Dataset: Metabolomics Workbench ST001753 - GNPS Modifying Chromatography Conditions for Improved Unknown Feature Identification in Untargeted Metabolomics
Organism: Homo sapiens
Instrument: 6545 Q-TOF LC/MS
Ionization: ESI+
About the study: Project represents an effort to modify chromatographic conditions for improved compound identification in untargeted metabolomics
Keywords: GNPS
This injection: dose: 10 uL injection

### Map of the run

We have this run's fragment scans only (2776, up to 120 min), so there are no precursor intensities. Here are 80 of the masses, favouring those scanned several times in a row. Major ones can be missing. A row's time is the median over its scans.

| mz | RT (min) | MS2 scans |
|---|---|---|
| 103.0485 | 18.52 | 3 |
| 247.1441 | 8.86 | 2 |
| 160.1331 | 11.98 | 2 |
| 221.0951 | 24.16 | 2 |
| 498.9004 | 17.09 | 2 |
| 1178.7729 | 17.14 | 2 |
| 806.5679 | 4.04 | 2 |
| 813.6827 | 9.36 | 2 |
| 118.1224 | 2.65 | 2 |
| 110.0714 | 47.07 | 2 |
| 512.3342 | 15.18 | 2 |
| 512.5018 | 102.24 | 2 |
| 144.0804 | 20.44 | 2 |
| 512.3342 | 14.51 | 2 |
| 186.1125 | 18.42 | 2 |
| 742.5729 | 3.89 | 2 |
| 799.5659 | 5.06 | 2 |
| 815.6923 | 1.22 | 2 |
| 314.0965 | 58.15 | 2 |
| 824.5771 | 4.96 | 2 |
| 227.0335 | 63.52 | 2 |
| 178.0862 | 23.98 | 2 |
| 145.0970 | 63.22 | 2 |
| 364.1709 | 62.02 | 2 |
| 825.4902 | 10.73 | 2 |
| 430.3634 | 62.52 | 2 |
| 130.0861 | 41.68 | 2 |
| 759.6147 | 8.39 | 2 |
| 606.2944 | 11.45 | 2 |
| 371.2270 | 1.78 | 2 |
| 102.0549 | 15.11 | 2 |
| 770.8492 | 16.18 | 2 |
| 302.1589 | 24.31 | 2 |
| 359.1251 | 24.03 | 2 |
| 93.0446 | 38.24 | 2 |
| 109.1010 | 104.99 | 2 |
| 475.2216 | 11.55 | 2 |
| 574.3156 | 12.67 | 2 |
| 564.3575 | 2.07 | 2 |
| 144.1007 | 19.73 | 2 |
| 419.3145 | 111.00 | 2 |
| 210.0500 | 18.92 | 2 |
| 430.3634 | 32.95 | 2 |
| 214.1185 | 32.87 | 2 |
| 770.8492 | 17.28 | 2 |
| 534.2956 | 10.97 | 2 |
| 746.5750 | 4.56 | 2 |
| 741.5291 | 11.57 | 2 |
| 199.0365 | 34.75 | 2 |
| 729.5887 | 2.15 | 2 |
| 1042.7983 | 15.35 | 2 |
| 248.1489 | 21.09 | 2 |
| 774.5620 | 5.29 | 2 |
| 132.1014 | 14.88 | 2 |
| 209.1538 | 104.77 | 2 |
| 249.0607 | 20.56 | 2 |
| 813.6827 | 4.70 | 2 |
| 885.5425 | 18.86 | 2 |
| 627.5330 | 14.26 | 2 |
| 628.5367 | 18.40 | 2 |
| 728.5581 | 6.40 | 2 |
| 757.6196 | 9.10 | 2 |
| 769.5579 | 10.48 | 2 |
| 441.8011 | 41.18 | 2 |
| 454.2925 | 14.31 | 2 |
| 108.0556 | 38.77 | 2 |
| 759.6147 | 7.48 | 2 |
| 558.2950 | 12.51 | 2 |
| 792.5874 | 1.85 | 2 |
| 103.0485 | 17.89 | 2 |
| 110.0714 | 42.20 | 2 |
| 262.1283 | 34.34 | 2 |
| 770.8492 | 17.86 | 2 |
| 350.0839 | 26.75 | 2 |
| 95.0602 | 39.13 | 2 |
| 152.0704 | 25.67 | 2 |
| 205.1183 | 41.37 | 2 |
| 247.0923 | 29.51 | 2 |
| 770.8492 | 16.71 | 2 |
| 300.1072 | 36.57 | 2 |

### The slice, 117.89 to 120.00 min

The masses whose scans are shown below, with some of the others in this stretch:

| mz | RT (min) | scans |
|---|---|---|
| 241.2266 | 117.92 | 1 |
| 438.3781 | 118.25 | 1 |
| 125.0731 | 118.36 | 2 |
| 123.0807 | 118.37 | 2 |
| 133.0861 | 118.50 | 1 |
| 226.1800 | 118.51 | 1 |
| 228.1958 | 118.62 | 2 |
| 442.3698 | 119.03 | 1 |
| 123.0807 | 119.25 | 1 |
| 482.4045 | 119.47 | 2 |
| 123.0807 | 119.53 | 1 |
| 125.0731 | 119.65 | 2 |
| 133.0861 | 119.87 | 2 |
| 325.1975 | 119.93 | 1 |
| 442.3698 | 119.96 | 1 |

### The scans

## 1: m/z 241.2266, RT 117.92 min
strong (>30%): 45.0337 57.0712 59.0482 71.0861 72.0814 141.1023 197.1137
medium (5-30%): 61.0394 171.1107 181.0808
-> Small ions: 141.1023 C7H13N2O+, 71.0861 C5H11+, 45.0337 C2H5O+.

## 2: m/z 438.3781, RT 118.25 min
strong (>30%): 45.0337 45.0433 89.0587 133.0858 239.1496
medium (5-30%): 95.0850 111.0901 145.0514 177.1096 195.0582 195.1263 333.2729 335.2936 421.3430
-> Small ions: 133.0858 C6H13O3+, 95.0850 C7H11+, 45.0337 C2H5O+.

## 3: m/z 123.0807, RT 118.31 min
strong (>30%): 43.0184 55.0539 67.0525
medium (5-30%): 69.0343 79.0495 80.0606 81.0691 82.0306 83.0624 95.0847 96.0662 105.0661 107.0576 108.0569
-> Best ion formula, uncertain: C8H11O+. Possibly formed in the source. Estimated probability 0.77.
Peaks:
  m/z 108.0569 C7H8O+•
  m/z 95.0847 C7H11+ (loss of CO)
  m/z 81.0691 C6H9+ (loss of C2H2O)
  m/z 69.0343 C4H5O+ (loss of C4H6)
  m/z 55.0539 C4H7+ (loss of C4H4O)
  m/z 43.0184 C2H3O+ (loss of C6H8)

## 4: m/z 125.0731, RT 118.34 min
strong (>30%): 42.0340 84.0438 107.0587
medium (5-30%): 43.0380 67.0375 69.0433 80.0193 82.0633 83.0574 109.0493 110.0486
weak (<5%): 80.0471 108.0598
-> Unknown.

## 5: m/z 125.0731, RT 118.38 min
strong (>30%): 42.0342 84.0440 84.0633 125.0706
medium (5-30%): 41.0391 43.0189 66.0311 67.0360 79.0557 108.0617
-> Small ions: 42.0342 C2H4N+, 41.0391 C3H5+.

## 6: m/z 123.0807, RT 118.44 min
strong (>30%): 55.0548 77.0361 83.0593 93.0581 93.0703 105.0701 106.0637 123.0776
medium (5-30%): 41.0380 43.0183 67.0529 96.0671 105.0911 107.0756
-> Mass differences fit H2O to 105.0701, CH2O to 93.0703. Small ions: 105.0701 C8H9+, 93.0703 C7H9+, 55.0548 C4H7+, 43.0183 C2H3O+, 41.0380 C3H5+.

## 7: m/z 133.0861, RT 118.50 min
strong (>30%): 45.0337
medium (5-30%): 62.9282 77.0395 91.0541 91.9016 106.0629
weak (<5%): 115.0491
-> C6H13O3+; most likely C6H12O3 as [M+H]+. No structure assigned. Estimated probability 0.84.
Candidates for C6H12O3 [M+H]+, with the chance of each:
  Paraldehyde, CC1OC(C)OC(C)O1 (0.35)
  none of these (0.65)
Peaks:
  m/z 45.0337 C2H5O+ (loss of C4H8O2)

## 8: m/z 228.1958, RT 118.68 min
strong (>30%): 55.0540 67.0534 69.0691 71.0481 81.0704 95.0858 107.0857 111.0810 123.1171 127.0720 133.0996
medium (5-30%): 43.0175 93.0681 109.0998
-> The ion is C13H26NO2+. Estimated probability 0.99.
Peaks:
  m/z 123.1171 C9H15+ (loss of C4H11NO2)
  m/z 111.0810 C7H11O+ (loss of C6H15NO)
  m/z 107.0857 C8H11+
  m/z 95.0858 C7H11+ (loss of C6H15NO2)
  m/z 81.0704 C6H9+ (loss of C7H17NO2)
  m/z 71.0481 C4H7O+ (loss of C9H19NO)
  m/z 69.0691 C5H9+ (loss of C8H17NO2)
  m/z 67.0534 C5H7+ (loss of C8H19NO2)
  m/z 55.0540 C4H7+ (loss of C9H19NO2)
  m/z 43.0175 C2H3O+ (loss of C11H23NO)

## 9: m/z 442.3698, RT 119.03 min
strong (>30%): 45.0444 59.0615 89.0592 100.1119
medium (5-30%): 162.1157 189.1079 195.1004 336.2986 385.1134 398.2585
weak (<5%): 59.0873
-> Small ions: 100.1119 C6H14N+, 89.0592 C4H9O2+.

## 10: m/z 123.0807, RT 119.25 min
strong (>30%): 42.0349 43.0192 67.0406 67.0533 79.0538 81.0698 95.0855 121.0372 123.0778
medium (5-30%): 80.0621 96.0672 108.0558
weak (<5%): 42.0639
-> Mass differences fit CO to 95.0855, C2H2O to 81.0698. Small ions: 108.0558 C5H6N3+, 95.0855 C7H11+, 81.0698 C6H9+, 79.0538 C6H7+.

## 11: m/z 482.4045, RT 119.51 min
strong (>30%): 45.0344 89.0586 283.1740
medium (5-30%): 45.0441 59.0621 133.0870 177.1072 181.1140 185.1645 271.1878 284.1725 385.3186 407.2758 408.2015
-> Best ion formula, uncertain: C25H56NO7+. The call may need more than this one scan.

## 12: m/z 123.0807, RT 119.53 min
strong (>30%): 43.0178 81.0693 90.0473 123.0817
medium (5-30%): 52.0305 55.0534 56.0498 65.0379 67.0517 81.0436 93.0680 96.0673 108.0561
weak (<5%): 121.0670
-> Best ion formula, uncertain: C8H11O+. The call may need more than this one scan. Estimated probability 0.74.
Peaks:
  m/z 123.0817 C8H11O+ precursor
  m/z 108.0561 C7H8O+•
  m/z 90.0473 C7H6+•
  m/z 81.0693 C6H9+ (loss of C2H2O)
  m/z 65.0379 C5H5+ (loss of C3H6O)
  m/z 55.0534 C4H7+ (loss of C4H4O)
  m/z 43.0178 C2H3O+ (loss of C6H8)

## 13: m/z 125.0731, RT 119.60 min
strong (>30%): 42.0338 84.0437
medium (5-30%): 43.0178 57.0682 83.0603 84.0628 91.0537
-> Not annotated.

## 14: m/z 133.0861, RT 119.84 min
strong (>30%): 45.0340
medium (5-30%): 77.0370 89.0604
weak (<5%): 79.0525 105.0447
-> The ion is C6H13O3+. Possibly formed in the source. Estimated probability 0.91.
Peaks:
  m/z 89.0604 C4H9O2+ (loss of C2H4O)
  m/z 45.0340 C2H5O+ (loss of C4H8O2)

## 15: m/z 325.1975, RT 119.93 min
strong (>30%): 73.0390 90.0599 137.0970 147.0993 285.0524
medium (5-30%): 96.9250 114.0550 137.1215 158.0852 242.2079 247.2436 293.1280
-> Small ions: 114.0550 C5H8NO2+, 73.0390 C2H5N2O+.

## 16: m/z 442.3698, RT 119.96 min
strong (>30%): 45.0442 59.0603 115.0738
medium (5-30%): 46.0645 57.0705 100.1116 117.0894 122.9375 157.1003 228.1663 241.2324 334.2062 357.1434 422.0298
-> Small ions: 157.1003 C12H13+, 100.1116 C6H14N+, 59.0603 C2H7N2+, 46.0645 C2H8N+.

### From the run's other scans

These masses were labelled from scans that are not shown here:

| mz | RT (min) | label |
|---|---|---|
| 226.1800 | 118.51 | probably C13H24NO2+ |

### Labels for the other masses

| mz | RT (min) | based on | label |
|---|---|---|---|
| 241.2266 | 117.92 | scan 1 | not assigned |
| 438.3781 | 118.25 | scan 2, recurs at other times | not assigned (perhaps background, or a peak's tail) |
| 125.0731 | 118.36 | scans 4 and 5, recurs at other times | not assigned (perhaps background, or a peak's tail) |
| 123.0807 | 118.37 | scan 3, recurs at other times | tentatively C8H11O+ (perhaps background, or a peak's tail) |
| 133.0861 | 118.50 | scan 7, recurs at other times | probably C6H12O3 [M+H]+ (perhaps background, or a peak's tail) |
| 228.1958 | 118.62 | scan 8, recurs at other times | C13H26NO2+ (perhaps background, or a peak's tail) |
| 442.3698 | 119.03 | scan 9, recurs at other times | not assigned (perhaps background, or a peak's tail) |
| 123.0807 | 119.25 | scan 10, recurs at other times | not assigned (perhaps background, or a peak's tail) |
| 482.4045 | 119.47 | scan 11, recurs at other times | tentatively C25H56NO7+ (perhaps background, or a peak's tail) |
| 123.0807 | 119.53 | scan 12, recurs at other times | tentatively C8H11O+ (perhaps background, or a peak's tail) |
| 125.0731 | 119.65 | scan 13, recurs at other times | not assigned (perhaps background, or a peak's tail) |
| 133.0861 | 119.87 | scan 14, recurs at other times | probably C6H13O3+ (perhaps background, or a peak's tail) |
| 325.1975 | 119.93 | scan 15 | not assigned |
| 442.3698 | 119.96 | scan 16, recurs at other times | not assigned (perhaps background, or a peak's tail) |